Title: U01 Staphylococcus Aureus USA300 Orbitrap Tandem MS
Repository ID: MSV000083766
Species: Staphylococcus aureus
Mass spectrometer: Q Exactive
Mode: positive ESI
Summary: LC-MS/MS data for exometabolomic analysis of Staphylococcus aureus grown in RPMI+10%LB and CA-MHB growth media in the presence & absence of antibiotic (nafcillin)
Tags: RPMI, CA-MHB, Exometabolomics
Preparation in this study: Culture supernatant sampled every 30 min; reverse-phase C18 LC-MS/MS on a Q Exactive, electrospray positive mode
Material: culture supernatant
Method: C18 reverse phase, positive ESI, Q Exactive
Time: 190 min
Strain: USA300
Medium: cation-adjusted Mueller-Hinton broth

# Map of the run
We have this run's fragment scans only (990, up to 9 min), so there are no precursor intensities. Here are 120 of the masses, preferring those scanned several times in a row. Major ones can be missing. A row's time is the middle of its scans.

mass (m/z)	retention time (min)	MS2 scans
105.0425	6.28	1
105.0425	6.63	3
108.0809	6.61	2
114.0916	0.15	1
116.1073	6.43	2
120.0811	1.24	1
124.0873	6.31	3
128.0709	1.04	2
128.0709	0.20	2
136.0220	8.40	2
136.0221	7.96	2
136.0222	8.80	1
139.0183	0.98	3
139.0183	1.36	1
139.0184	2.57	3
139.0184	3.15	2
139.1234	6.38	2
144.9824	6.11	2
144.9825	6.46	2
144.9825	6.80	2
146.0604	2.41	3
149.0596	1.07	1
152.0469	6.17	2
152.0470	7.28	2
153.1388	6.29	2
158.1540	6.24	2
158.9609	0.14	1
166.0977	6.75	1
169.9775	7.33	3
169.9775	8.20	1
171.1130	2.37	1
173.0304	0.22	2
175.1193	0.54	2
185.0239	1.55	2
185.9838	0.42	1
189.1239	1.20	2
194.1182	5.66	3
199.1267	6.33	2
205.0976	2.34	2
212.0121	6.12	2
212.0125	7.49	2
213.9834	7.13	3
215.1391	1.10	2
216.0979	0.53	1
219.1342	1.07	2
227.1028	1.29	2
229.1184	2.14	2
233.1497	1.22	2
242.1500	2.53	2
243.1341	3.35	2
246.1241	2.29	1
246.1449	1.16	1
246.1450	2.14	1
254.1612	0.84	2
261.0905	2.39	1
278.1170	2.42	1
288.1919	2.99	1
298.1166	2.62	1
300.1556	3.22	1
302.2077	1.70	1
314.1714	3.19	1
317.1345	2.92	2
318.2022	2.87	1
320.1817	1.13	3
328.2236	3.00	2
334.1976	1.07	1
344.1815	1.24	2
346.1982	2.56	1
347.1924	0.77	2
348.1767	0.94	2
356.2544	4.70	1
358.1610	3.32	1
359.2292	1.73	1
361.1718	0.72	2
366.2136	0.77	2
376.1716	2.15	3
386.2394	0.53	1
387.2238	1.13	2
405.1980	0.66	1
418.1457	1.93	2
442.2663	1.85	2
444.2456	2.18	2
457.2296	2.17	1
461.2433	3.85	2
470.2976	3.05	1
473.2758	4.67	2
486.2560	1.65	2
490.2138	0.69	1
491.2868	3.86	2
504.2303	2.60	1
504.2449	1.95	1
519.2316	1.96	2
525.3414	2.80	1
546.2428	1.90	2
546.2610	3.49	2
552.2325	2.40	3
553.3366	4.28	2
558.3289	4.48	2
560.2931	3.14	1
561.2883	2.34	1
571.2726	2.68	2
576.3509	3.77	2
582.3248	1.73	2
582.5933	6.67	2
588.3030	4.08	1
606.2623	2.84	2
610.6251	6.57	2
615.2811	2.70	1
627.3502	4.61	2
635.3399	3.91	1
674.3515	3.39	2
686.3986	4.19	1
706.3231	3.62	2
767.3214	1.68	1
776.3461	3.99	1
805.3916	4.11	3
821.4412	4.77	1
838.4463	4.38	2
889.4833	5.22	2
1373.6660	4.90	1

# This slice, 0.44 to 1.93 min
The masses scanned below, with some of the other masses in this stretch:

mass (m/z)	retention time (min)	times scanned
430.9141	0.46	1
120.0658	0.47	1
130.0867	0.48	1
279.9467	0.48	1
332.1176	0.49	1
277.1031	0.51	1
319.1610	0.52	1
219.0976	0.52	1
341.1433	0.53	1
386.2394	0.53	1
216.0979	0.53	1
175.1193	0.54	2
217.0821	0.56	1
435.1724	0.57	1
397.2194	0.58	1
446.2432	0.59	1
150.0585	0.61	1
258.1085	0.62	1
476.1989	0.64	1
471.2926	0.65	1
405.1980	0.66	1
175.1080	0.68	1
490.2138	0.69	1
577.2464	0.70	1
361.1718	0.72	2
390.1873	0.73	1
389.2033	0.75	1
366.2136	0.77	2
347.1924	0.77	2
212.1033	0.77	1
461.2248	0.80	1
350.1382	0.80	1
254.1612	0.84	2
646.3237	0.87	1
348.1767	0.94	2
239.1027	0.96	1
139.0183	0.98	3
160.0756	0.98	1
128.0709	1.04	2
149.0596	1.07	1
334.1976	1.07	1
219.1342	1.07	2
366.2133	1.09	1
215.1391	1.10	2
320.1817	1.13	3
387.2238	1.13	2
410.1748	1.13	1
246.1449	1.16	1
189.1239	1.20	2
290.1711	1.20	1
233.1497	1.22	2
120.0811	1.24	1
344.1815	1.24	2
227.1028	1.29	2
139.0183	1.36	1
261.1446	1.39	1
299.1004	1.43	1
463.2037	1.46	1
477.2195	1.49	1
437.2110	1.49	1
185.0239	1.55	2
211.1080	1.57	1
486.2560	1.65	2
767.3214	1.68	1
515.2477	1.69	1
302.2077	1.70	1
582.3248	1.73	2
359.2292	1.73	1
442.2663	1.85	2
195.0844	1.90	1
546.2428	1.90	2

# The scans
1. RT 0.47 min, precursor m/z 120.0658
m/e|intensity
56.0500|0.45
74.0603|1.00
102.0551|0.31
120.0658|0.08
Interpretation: Ion C4H10NO3+, likely [M+H]+ of C4H9NO3; structure open. Class: Carboxylic acids and derivatives.
Structure candidates for C4H9NO3 [M+H]+, most likely first:
  threonine, CC(O)C(N)C(=O)O, p=0.16
  something else, p=0.84
Peak assignments:
  m/z 56.0500 C3H6N+ (loss of CH2O2 + H2O)
  m/z 74.0603 C3H8NO+ (loss of CH2O2)
  m/z 102.0551 C4H8NO2+ (loss of H2O)
  m/z 120.0658 precursor

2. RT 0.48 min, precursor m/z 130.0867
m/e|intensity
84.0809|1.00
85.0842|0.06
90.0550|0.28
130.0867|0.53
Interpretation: [M+H]+ of C6H11NO2; best candidate, uncertain: Pipecolic acid, O=C(O)C1CCCCN1. Class: Carboxylic acids and derivatives.
Structure candidates for C6H11NO2 [M+H]+, most likely first:
  Pipecolic acid, O=C(O)C1CCCCN1, p=0.65
  something else, p=0.35
Peak assignments:
  m/z 84.0809 C5H10N+ (loss of CH2O2)
  m/z 90.0550 C3H8NO2+ (loss of C3H4)
  m/z 130.0867 precursor

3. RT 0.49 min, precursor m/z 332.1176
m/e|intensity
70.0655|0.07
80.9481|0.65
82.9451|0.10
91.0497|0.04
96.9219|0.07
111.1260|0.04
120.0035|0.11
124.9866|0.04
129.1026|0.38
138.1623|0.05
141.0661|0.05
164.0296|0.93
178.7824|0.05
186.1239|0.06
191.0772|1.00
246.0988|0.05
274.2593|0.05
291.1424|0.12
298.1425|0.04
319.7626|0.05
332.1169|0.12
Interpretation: Low-mass fragments fit 129.1026 C6H13N2O+, 70.0655 C4H8N+.

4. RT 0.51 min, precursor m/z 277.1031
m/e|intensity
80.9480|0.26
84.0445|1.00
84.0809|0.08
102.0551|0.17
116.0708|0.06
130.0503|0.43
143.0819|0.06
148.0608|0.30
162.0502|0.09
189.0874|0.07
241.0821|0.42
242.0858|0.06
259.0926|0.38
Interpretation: Ion formula C10H17N2O7+; adduct and structure open. Class: Carboxylic acids and derivatives.
Peak assignments:
  m/z 84.0445 C4H6NO+
  m/z 84.0809 C5H10N+
  m/z 102.0551 C4H8NO2+
  m/z 116.0708 C5H10NO2+
  m/z 130.0503 C5H8NO3+
  m/z 143.0819 C6H11N2O2+
  m/z 148.0608 C5H10NO4+
  m/z 189.0874 C7H13N2O4+ (loss of C3H4O3)
  m/z 241.0821 C10H13N2O5+ (loss of 2 H2O)
  m/z 259.0926 C10H15N2O6+ (loss of H2O)

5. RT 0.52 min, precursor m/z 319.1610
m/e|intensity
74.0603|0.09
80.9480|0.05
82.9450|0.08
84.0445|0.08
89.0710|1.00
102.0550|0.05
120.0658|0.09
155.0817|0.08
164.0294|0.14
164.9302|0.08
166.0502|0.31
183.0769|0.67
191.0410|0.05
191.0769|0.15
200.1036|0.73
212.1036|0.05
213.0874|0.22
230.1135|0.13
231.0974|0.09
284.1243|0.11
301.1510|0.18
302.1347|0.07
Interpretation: [M+H]+ of C12H22N4O6; a weak lead is Ala-Gln-Thr, CC(N)C(=O)NC(CCC(N)=O)C(=O)NC(C(=O)O)C(C)O or something close to it. Class: Polypeptides.
Structure candidates for C12H22N4O6 [M+H]+, most likely first:
  Ala-Gln-Thr, CC(N)C(=O)NC(CCC(N)=O)C(=O)NC(C(=O)O)C(C)O, p=0.22
  something else, p=0.78
Peak assignments:
  m/z 74.0603 C3H8NO+
  m/z 84.0445 C4H6NO+
  m/z 89.0710 C3H9N2O+
  m/z 102.0550 C4H8NO2+
  m/z 120.0658 C4H10NO3+
  m/z 155.0817 C7H11N2O2+
  m/z 166.0502 C8H8NO3+
  m/z 183.0769 C8H11N2O3+
  m/z 191.0410 C4H7N4O5+
  m/z 191.0769 C5H11N4O4+
  m/z 200.1036 C8H14N3O3+
  m/z 212.1036 C9H14N3O3+
  m/z 213.0874 C9H13N2O4+
  m/z 230.1135 C9H16N3O4+ (loss of C3H7NO2)
  m/z 231.0974 C9H15N2O5+ (loss of C3H8N2O)
  m/z 284.1243 C12H18N3O5+ (loss of H2O + NH3)
  m/z 301.1510 C12H21N4O5+ (loss of H2O)
  m/z 302.1347 C12H20N3O6+ (loss of NH3)

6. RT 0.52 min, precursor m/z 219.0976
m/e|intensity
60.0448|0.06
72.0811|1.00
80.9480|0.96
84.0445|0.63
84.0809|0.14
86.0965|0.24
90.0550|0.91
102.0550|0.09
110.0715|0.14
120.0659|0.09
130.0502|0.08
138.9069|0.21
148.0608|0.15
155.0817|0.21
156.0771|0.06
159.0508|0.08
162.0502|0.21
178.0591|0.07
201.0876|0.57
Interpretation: Ion C8H15N2O5+, likely [M+H]+ of C8H14N2O5; structure open. Class: Carboxylic acids and derivatives.
Structure candidates for C8H14N2O5 [M+H]+, most likely first:
  r-glutamyl alanine, CC(NC(=O)C(N)CCC(=O)O)C(=O)O, p=0.43
  Alanine glutamate, CC(N)C(=O)NC(CCC(=O)O)C(=O)O, p=0.08
  something else, p=0.49
Peak assignments:
  m/z 60.0448 C2H6NO+
  m/z 72.0811 C4H10N+
  m/z 84.0445 C4H6NO+
  m/z 84.0809 C5H10N+
  m/z 86.0965 C5H12N+
  m/z 90.0550 C3H8NO2+
  m/z 102.0550 C4H8NO2+
  m/z 120.0659 C4H10NO3+ (loss of C4H5NO2)
  m/z 130.0502 C5H8NO3+ (loss of C3H7NO2)
  m/z 148.0608 C5H10NO4+ (loss of C3H5NO)
  m/z 155.0817 C7H11N2O2+ (loss of CH2O2 + H2O)
  m/z 201.0876 C8H13N2O4+ (loss of H2O)

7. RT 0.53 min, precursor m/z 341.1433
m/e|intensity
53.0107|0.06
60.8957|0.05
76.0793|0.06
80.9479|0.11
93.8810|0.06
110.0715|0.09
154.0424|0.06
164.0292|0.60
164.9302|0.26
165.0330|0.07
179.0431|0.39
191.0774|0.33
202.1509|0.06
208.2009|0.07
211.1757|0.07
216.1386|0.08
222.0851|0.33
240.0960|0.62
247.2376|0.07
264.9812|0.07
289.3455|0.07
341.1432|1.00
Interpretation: Appears at about the same time as scan 5, and the two masses fit one molecule, C12H22N4O6, as [M+H]+ there and [M+Na]+ here. That would make the ion C12H22N4NaO6+.
Peak assignments:
  m/z 110.0715 C5H8N3+
  m/z 179.0431 C6H8N2NaO3+
  m/z 191.0774 C5H11N4O4+
  m/z 222.0851 C8H13N3NaO3+
  m/z 240.0960 C8H15N3NaO4+
  m/z 341.1432 precursor

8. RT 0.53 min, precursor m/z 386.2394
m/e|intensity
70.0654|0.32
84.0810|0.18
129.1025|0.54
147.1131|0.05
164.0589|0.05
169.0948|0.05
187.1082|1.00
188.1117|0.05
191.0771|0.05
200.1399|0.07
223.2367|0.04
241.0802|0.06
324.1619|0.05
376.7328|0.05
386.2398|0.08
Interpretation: Ion C17H32N5O5+, likely [M+H]+ of C17H31N5O5; structure open. Class: Polypeptides.
Structure candidates for C17H31N5O5 [M+H]+, most likely first:
  CC(NC(=O)C1CCCN1C(=O)C(C)NC(=O)C(N)CCCCN)C(=O)O (in silico), p=0.14
  CC(N)C(=O)NC(CCCCN)C(=O)N1CCCC1C(=O)NC(C)C(=O)O (in silico), p=0.03
  something else, p=0.83
Peak assignments:
  m/z 70.0654 C4H8N+
  m/z 84.0810 C5H10N+
  m/z 129.1025 C6H13N2O+
  m/z 147.1131 C6H15N2O2+
  m/z 187.1082 C8H15N2O3+
  m/z 191.0771 C5H11N4O4+
  m/z 200.1399 C9H18N3O2+
  m/z 386.2398 precursor

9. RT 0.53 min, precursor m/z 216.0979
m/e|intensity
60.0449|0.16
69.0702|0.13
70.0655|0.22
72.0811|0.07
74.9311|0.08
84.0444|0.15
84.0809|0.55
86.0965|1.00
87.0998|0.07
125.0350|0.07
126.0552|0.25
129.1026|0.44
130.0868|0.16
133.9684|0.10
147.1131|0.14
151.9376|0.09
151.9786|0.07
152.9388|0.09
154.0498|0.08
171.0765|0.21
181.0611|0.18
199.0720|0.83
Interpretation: Ion formula C8H14N3O4+; adduct and structure open.
Peak assignments:
  m/z 60.0449 C2H6NO+
  m/z 69.0702 C5H9+
  m/z 70.0655 C4H8N+
  m/z 72.0811 C4H10N+
  m/z 84.0444 C4H6NO+
  m/z 84.0809 C5H10N+
  m/z 86.0965 C5H12N+
  m/z 125.0350 C5H5N2O2+ (loss of C3H9NO2)
  m/z 126.0552 C6H8NO2+ (loss of C2H6N2O2)
  m/z 129.1026 C6H13N2O+ (loss of C2HNO3)
  m/z 130.0868 C6H12NO2+ (loss of C2H2N2O2)
  m/z 154.0498 C7H8NO3+ (loss of CH6N2O)
  m/z 171.0765 C7H11N2O3+ (loss of CH3NO)
  m/z 181.0611 C8H9N2O3+ (loss of H2O + NH3)
  m/z 199.0720 C8H11N2O4+ (loss of NH3)

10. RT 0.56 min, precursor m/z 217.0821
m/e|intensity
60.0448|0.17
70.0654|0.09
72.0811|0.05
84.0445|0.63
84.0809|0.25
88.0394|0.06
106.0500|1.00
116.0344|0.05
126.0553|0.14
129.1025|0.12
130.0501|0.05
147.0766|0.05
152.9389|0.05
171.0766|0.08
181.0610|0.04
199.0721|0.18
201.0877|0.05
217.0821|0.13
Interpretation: Ion formula C8H13N2O5+; adduct and structure open. Class: Carboxylic acids and derivatives.
Peak assignments:
  m/z 60.0448 C2H6NO+
  m/z 70.0654 C4H8N+
  m/z 72.0811 C4H10N+
  m/z 84.0445 C4H6NO+
  m/z 84.0809 C5H10N+
  m/z 88.0394 C3H6NO2+
  m/z 106.0500 C3H8NO3+
  m/z 116.0344 C4H6NO3+
  m/z 126.0553 C6H8NO2+ (loss of C2H5NO3)
  m/z 129.1025 C6H13N2O+ (loss of C2O4)
  m/z 130.0501 C5H8NO3+ (loss of C3H5NO2)
  m/z 147.0766 C5H11N2O3+ (loss of C3H2O2)
  m/z 171.0766 C7H11N2O3+ (loss of CH2O2)
  m/z 181.0610 C8H9N2O3+ (loss of 2 H2O)
  m/z 199.0721 C8H11N2O4+ (loss of H2O)
  m/z 217.0821 precursor

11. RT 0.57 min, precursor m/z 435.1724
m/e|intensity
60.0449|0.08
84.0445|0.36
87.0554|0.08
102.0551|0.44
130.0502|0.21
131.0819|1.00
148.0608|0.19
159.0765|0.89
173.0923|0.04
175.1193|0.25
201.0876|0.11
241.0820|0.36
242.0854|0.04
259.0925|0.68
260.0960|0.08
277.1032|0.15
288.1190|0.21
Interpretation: Ion C16H27N4O10+, likely [M+H]+ of C16H26N4O10; structure open. Class: Polypeptides.
Structure candidates for C16H26N4O10 [M+H]+, most likely first:
  CC(NC(=O)C(N)CO)C(=O)NC(CCC(=O)O)C(=O)NC(CCC(=O)O)C(=O)O (in silico), p=0.13
  something else, p=0.87
Peak assignments:
  m/z 60.0449 C2H6NO+
  m/z 84.0445 C4H6NO+
  m/z 87.0554 C3H7N2O+
  m/z 102.0551 C4H8NO2+
  m/z 130.0502 C5H8NO3+
  m/z 131.0819 C5H11N2O2+
  m/z 148.0608 C5H10NO4+
  m/z 159.0765 C6H11N2O3+
  m/z 173.0923 C7H13N2O3+
  m/z 175.1193 C6H15N4O2+
  m/z 201.0876 C8H13N2O4+
  m/z 241.0820 C10H13N2O5+
  m/z 259.0925 C10H15N2O6+
  m/z 277.1032 C10H17N2O7+
  m/z 288.1190 C11H18N3O6+

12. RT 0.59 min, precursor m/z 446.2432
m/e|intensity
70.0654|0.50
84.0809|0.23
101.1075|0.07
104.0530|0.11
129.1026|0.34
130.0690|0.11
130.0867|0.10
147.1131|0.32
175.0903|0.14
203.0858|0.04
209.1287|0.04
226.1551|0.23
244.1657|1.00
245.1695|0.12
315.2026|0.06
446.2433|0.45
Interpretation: Ion C19H36N5O5S+, likely [M+H]+ of C19H35N5O5S; structure open. Class: Polypeptides.
Structure candidates for C19H35N5O5S [M+H]+, most likely first:
  CSCCC(N)C(=O)NC(C)C(=O)N1CCCC1C(=O)NC(CCCCN)C(=O)O (in silico), p=0.23
  something else, p=0.77
Peak assignments:
  m/z 70.0654 C4H8N+
  m/z 84.0809 C5H10N+
  m/z 101.1075 C5H13N2+
  m/z 104.0530 C4H10NS+
  m/z 129.1026 C6H13N2O+
  m/z 130.0690 C6H12NS+
  m/z 130.0867 C6H12NO2+
  m/z 147.1131 C6H15N2O2+
  m/z 175.0903 C7H15N2OS+
  m/z 209.1287 C11H17N2O2+
  m/z 226.1551 C11H20N3O2+
  m/z 244.1657 C11H22N3O3+
  m/z 315.2026 C14H27N4O4+
  m/z 446.2433 precursor

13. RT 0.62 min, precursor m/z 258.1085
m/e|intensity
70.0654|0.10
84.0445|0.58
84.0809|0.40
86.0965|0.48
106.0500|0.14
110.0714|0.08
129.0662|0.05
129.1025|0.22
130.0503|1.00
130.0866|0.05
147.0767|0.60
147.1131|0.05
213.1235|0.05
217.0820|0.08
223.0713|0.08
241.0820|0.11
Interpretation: Ion formula C10H16N3O5+; adduct and structure open. Another ion of the same compound would help confirm this.
Peak assignments:
  m/z 70.0654 C4H8N+
  m/z 84.0445 C4H6NO+
  m/z 84.0809 C5H10N+
  m/z 86.0965 C5H12N+
  m/z 106.0500 C3H8NO3+
  m/z 110.0714 C5H8N3+
  m/z 129.0662 C5H9N2O2+
  m/z 129.1025 C6H13N2O+
  m/z 130.0503 C5H8NO3+
  m/z 130.0866 C6H12NO2+
  m/z 147.0767 C5H11N2O3+
  m/z 217.0820 C8H13N2O5+ (loss of C2H3N)
  m/z 223.0713 C10H11N2O4+ (loss of H2O + NH3)
  m/z 241.0820 C10H13N2O5+ (loss of NH3)

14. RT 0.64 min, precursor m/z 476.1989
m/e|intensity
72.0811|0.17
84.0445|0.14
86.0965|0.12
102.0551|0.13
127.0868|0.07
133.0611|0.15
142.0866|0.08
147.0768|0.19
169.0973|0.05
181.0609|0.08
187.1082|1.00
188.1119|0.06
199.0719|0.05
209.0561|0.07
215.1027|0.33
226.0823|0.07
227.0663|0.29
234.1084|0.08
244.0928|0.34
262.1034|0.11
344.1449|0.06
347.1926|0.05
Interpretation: Ion C18H30N5O10+, likely [M+H]+ of C18H29N5O10; structure open. Class: Polypeptides.
Structure candidates for C18H29N5O10 [M+H]+, most likely first:
  CC(C)C(NC(=O)C(N)CC(=O)O)C(=O)NC(CCC(=O)O)C(=O)NC(CC(N)=O)C(=O)O (in silico), p=0.20
  something else, p=0.80
Peak assignments:
  m/z 72.0811 C4H10N+
  m/z 84.0445 C4H6NO+
  m/z 86.0965 C5H12N+
  m/z 102.0551 C4H8NO2+
  m/z 127.0868 C6H11N2O+
  m/z 133.0611 C4H9N2O3+
  m/z 142.0866 C7H12NO2+
  m/z 147.0768 C5H11N2O3+
  m/z 169.0973 C8H13N2O2+
  m/z 181.0609 C8H9N2O3+
  m/z 187.1082 C8H15N2O3+
  m/z 199.0719 C8H11N2O4+
  m/z 209.0561 C9H9N2O4+
  m/z 215.1027 C9H15N2O4+
  m/z 226.0823 C9H12N3O4+
  m/z 227.0663 C9H11N2O5+
  m/z 234.1084 C8H16N3O5+
  m/z 244.0928 C9H14N3O5+
  m/z 262.1034 C9H16N3O6+
  m/z 344.1449 C14H22N3O7+
  m/z 347.1926 C14H27N4O6+

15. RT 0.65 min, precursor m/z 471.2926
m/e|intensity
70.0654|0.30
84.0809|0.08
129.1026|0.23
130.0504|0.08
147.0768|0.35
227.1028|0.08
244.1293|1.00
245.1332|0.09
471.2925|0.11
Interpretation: Ion C21H39N6O6+, likely [M+H]+ of C21H38N6O6; structure open. Class: Carboxylic acids and derivatives.
Structure candidates for C21H38N6O6 [M+H]+, most likely first:
  CC(C)C(NC(=O)C(N)CCCCN)C(=O)N1CCCC1C(=O)NC(CCC(N)=O)C(=O)O (in silico), p=0.20
  something else, p=0.80
Peak assignments:
  m/z 70.0654 C4H8N+
  m/z 84.0809 C5H10N+
  m/z 129.1026 C6H13N2O+
  m/z 130.0504 C5H8NO3+
  m/z 147.0768 C5H11N2O3+
  m/z 227.1028 C10H15N2O4+
  m/z 244.1293 C10H18N3O4+
  m/z 471.2925 precursor

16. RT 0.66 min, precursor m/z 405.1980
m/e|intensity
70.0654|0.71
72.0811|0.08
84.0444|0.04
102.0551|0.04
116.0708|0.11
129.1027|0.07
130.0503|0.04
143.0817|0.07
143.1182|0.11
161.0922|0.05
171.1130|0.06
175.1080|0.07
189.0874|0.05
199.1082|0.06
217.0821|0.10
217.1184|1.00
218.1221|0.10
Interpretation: Ion C16H29N4O8+, likely [M+H]+ of C16H28N4O8; structure open. Class: Polypeptides.
Structure candidates for C16H28N4O8 [M+H]+, most likely first:
  CC(O)C(NC(=O)C1CCCN1C(=O)C(NC(=O)C(N)CO)C(C)O)C(=O)O (in silico), p=0.18
  something else, p=0.82
Peak assignments:
  m/z 70.0654 C4H8N+
  m/z 72.0811 C4H10N+
  m/z 84.0444 C4H6NO+
  m/z 102.0551 C4H8NO2+
  m/z 116.0708 C5H10NO2+
  m/z 129.1027 C6H13N2O+
  m/z 130.0503 C5H8NO3+
  m/z 143.0817 C6H11N2O2+
  m/z 143.1182 C7H15N2O+
  m/z 161.0922 C6H13N2O3+
  m/z 171.1130 C8H15N2O2+
  m/z 175.1080 C7H15N2O3+
  m/z 189.0874 C7H13N2O4+
  m/z 199.1082 C9H15N2O3+
  m/z 217.0821 C8H13N2O5+
  m/z 217.1184 C9H17N2O4+

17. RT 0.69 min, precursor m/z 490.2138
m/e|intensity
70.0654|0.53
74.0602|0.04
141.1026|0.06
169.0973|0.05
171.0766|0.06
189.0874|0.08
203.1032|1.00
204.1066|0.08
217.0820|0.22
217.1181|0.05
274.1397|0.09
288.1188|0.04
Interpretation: Ion C19H32N5O10+, likely [M+H]+ of C19H31N5O10; structure open. Class: Polypeptides.
Peak assignments:
  m/z 70.0654 C4H8N+
  m/z 74.0602 C3H8NO+
  m/z 141.1026 C7H13N2O+
  m/z 169.0973 C8H13N2O2+
  m/z 171.0766 C7H11N2O3+
  m/z 189.0874 C7H13N2O4+
  m/z 203.1032 C8H15N2O4+
  m/z 217.0820 C8H13N2O5+
  m/z 217.1181 C9H17N2O4+
  m/z 274.1397 C11H20N3O5+
  m/z 288.1188 C11H18N3O6+

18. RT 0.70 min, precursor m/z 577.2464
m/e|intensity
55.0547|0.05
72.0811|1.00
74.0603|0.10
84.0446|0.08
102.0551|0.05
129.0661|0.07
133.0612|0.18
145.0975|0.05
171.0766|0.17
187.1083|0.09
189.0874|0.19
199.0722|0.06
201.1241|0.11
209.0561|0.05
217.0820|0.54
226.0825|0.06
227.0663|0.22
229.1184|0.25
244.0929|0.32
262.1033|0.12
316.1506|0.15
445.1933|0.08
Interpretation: Ion C22H37N6O12+, likely [M+H]+ of C22H36N6O12; structure open. Class: Carboxylic acids and derivatives.
Structure candidates for C22H36N6O12 [M+H]+, most likely first:
  CC(C)C(NC(=O)C(CC(=O)O)NC(=O)C(N)C(C)O)C(=O)NC(CCC(=O)O)C(=O)NC(CC(N)=O)C(=O)O (in silico), p=0.10
  something else, p=0.90
Peak assignments:
  m/z 55.0547 C4H7+
  m/z 72.0811 C4H10N+
  m/z 74.0603 C3H8NO+
  m/z 84.0446 C4H6NO+
  m/z 102.0551 C4H8NO2+
  m/z 129.0661 C5H9N2O2+
  m/z 133.0612 C4H9N2O3+
  m/z 145.0975 C6H13N2O2+
  m/z 171.0766 C7H11N2O3+
  m/z 187.1083 C8H15N2O3+
  m/z 189.0874 C7H13N2O4+
  m/z 201.1241 C9H17N2O3+
  m/z 209.0561 C9H9N2O4+
  m/z 217.0820 C8H13N2O5+
  m/z 226.0825 C9H12N3O4+
  m/z 227.0663 C9H11N2O5+
  m/z 229.1184 C10H17N2O4+
  m/z 244.0929 C9H14N3O5+
  m/z 262.1033 C9H16N3O6+
  m/z 316.1506 C13H22N3O6+
  m/z 445.1933 C18H29N4O9+

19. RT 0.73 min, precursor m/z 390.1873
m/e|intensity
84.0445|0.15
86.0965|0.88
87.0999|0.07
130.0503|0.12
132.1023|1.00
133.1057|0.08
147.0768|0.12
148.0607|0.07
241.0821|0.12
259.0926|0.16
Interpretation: Ion C16H28N3O8+, likely [M+H]+ of C16H27N3O8; structure open.
Structure candidates for C16H27N3O8 [M+H]+, most likely first:
  Glu-Glu-Ile, CCC(C)C(NC(=O)C(CCC(=O)O)NC(=O)C(N)CCC(=O)O)C(=O)O, p=0.30
  Glu-Glu-Leu, CC(C)CC(NC(=O)C(CCC(=O)O)NC(=O)C(N)CCC(=O)O)C(=O)O, p=0.10
  Glu-Ile-Glu, CCC(C)C(NC(=O)C(N)CCC(=O)O)C(=O)NC(CCC(=O)O)C(=O)O, p=0.03
  something else, p=0.57
Peak assignments:
  m/z 84.0445 C4H6NO+
  m/z 86.0965 C5H12N+
  m/z 130.0503 C5H8NO3+
  m/z 132.1023 C6H14NO2+
  m/z 147.0768 C5H11N2O3+
  m/z 148.0607 C5H10NO4+
  m/z 241.0821 C10H13N2O5+
  m/z 259.0926 C10H15N2O6+

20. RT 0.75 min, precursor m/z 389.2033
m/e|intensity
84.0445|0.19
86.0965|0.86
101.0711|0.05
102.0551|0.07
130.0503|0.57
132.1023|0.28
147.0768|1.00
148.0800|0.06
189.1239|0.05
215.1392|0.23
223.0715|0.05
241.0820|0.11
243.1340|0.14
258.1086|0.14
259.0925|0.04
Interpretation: Ion C16H29N4O7+, likely [M+H]+ of C16H28N4O7; structure open.
Structure candidates for C16H28N4O7 [M+H]+, most likely first:
  Leu-Glu-Gln, CC(C)CC(N)C(=O)NC(CCC(=O)O)C(=O)NC(CCC(N)=O)C(=O)O, p=0.09
  Ile-Glu-Gln, CCC(C)C(N)C(=O)NC(CCC(=O)O)C(=O)NC(CCC(N)=O)C(=O)O, p=0.06
  something else, p=0.85
Peak assignments:
  m/z 84.0445 C4H6NO+
  m/z 86.0965 C5H12N+
  m/z 101.0711 C4H9N2O+
  m/z 102.0551 C4H8NO2+
  m/z 130.0503 C5H8NO3+
  m/z 132.1023 C6H14NO2+
  m/z 147.0768 C5H11N2O3+
  m/z 189.1239 C8H17N2O3+
  m/z 215.1392 C10H19N2O3+
  m/z 241.0820 C10H13N2O5+
  m/z 243.1340 C11H19N2O4+
  m/z 258.1086 C10H16N3O5+
  m/z 259.0925 C10H15N2O6+

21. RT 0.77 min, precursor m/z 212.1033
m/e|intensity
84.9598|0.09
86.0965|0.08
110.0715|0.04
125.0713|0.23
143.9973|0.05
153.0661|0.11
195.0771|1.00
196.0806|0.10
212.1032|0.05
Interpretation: Ion C9H14N3O3+, likely [M+H]+ of C9H13N3O3; structure open. Class: Carboxylic acids and derivatives.
Structure candidates for C9H13N3O3 [M+H]+, most likely first:
  NC(=O)CC1NC(=O)C2CCCN2C1=O (in silico), p=0.21
  something else, p=0.79
Peak assignments:
  m/z 86.0965 C5H12N+
  m/z 110.0715 C5H8N3+
  m/z 125.0713 C6H9N2O+ (loss of C3H5NO2)
  m/z 153.0661 C7H9N2O2+ (loss of C2H5NO)
  m/z 195.0771 C9H11N2O3+ (loss of NH3)
  m/z 212.1032 precursor

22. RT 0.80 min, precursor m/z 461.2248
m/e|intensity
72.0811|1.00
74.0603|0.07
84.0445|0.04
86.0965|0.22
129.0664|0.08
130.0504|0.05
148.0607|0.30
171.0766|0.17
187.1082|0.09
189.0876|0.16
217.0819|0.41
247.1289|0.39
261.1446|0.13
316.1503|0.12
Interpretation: Ion C19H33N4O9+, likely [M+H]+ of C19H32N4O9; structure open.
Peak assignments:
  m/z 72.0811 C4H10N+
  m/z 74.0603 C3H8NO+
  m/z 84.0445 C4H6NO+
  m/z 86.0965 C5H12N+
  m/z 129.0664 C5H9N2O2+
  m/z 130.0504 C5H8NO3+
  m/z 148.0607 C5H10NO4+
  m/z 171.0766 C7H11N2O3+
  m/z 187.1082 C8H15N2O3+
  m/z 189.0876 C7H13N2O4+
  m/z 217.0819 C8H13N2O5+
  m/z 247.1289 C10H19N2O5+
  m/z 261.1446 C11H21N2O5+
  m/z 316.1503 C13H22N3O6+

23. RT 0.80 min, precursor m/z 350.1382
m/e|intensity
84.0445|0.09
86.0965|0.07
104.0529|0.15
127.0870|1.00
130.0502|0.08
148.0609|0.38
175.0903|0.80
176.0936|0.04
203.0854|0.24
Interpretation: Ion C13H24N3O6S+, likely [M+H]+ of C13H23N3O6S; structure open. Class: Polypeptides.
Structure candidates for C13H23N3O6S [M+H]+, most likely first:
  Ala-Met-Glu, CSCCC(NC(=O)C(C)N)C(=O)NC(CCC(=O)O)C(=O)O, p=0.44
  something else, p=0.56
Peak assignments:
  m/z 84.0445 C4H6NO+
  m/z 86.0965 C5H12N+
  m/z 104.0529 C4H10NS+
  m/z 127.0870 C6H11N2O+
  m/z 130.0502 C5H8NO3+
  m/z 148.0609 C5H10NO4+
  m/z 175.0903 C7H15N2OS+
  m/z 203.0854 C8H15N2O2S+

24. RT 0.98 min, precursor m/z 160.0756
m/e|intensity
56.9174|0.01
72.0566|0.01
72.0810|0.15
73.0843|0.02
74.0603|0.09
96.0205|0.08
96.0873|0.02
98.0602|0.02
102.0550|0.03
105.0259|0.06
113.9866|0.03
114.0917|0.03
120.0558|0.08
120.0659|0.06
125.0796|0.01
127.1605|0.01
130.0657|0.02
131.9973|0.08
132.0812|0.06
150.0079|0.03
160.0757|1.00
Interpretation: Ion formula probably C10H10NO+.

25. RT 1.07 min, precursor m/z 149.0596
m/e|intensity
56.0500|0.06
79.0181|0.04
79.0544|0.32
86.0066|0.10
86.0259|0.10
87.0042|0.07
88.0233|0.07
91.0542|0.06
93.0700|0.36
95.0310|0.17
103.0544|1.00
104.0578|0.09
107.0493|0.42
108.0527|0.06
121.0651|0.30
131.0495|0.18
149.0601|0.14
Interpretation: Ion formula C9H9O2+; adduct and structure open.
Peak assignments:
  m/z 79.0181 C5H3O+ (loss of C4H6O)
  m/z 79.0544 C6H7+ (loss of C3H2O2)
  m/z 91.0542 C7H7+ (loss of C2H2O2)
  m/z 93.0700 C7H9+ (loss of C2O2)
  m/z 103.0544 C8H7+ (loss of CH2O2)
  m/z 107.0493 C7H7O+ (loss of C2H2O)
  m/z 121.0651 C8H9O+ (loss of CO)
  m/z 131.0495 C9H7O+ (loss of H2O)
  m/z 149.0601 precursor

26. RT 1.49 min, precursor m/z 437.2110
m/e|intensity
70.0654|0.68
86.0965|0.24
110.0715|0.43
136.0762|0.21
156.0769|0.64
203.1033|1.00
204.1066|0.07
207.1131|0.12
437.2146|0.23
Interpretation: Low-mass fragments fit 156.0769 C6H10N3O2+, 136.0762 C8H10NO+, 110.0715 C5H8N3+, 86.0965 C5H12N+, 70.0654 C4H8N+.

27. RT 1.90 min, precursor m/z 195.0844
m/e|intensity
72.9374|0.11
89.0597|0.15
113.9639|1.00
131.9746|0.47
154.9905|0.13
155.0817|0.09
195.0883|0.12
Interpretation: Low-mass fragments fit 89.0597 C4H9O2+.

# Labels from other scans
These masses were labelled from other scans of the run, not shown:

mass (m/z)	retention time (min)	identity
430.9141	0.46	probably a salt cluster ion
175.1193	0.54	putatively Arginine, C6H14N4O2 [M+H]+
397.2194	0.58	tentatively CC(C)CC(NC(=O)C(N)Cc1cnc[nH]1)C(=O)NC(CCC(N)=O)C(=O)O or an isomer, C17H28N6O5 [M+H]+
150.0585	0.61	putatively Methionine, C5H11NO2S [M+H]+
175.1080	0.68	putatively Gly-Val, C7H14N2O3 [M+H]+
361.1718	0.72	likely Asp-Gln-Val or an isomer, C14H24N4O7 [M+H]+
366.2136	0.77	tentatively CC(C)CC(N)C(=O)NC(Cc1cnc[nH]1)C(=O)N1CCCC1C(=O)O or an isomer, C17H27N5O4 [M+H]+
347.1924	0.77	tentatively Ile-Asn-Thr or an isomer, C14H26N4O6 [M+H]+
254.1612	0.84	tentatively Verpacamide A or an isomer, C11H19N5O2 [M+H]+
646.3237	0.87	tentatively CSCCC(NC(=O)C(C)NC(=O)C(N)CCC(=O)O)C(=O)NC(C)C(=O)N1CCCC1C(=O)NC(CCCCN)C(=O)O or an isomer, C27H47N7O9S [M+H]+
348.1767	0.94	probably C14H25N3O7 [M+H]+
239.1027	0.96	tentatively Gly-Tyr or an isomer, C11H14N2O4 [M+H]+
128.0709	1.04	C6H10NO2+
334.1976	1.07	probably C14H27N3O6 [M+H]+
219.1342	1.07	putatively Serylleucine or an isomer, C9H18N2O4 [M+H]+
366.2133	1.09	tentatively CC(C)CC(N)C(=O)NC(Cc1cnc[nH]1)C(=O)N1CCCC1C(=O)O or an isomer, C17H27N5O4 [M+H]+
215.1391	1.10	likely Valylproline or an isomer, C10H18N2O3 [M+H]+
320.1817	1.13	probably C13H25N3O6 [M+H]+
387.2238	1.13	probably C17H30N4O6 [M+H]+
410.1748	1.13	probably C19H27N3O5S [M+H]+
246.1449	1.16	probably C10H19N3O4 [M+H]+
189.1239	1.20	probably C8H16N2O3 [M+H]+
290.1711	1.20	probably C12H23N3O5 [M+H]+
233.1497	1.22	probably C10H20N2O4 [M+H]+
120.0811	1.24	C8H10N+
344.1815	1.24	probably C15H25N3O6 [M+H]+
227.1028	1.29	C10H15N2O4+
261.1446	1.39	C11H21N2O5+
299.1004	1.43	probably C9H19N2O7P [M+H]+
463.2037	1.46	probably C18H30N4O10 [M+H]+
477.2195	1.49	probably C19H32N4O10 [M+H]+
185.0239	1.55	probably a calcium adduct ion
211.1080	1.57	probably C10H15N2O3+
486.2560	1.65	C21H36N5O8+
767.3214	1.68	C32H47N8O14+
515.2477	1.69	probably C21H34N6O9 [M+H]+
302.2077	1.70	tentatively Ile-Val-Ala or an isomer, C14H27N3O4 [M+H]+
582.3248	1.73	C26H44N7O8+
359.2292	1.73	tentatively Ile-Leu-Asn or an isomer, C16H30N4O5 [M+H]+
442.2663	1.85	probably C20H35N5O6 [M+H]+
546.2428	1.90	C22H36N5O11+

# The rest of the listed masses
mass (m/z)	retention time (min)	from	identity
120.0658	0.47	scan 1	probably C4H9NO3 [M+H]+
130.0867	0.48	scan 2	tentatively Pipecolic acid, C6H11NO2 [M+H]+
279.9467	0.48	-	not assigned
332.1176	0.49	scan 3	not assigned
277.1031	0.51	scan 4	C10H17N2O7+
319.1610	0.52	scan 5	tentatively Ala-Gln-Thr or an isomer, C12H22N4O6 [M+H]+
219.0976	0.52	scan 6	probably C8H14N2O5 [M+H]+
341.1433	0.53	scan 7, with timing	probably [M+Na]+ of the molecule that gives 319.1610 (tentatively Ala-Gln-Thr or an isomer)
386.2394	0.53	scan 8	probably C17H31N5O5 [M+H]+
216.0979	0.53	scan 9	C8H14N3O4+
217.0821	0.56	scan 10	C8H13N2O5+
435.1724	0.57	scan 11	probably C16H26N4O10 [M+H]+
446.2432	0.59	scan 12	probably C19H35N5O5S [M+H]+
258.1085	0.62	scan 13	probably C10H16N3O5+
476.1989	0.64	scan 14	probably C18H29N5O10 [M+H]+
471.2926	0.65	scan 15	probably C21H38N6O6 [M+H]+
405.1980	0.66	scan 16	probably C16H28N4O8 [M+H]+
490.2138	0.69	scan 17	probably C19H31N5O10 [M+H]+
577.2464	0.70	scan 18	probably C22H36N6O12 [M+H]+
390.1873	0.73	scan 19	probably C16H27N3O8 [M+H]+
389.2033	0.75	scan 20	probably C16H28N4O7 [M+H]+
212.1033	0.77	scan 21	probably C9H13N3O3 [M+H]+
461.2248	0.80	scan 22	probably C19H32N4O9 [M+H]+
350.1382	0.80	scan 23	probably C13H23N3O6S [M+H]+
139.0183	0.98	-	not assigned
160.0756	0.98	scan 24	tentatively C10H10NO+
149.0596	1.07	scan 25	C9H9O2+
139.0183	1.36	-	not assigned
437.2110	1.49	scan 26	not assigned
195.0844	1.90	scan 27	not assigned

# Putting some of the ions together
- At 0.52 min, 2 masses probably come from one molecule, tentatively Ala-Gln-Thr or an isomer (C12H22N4O6): 319.1610 [M+H]+ and 341.1433 [M+Na]+.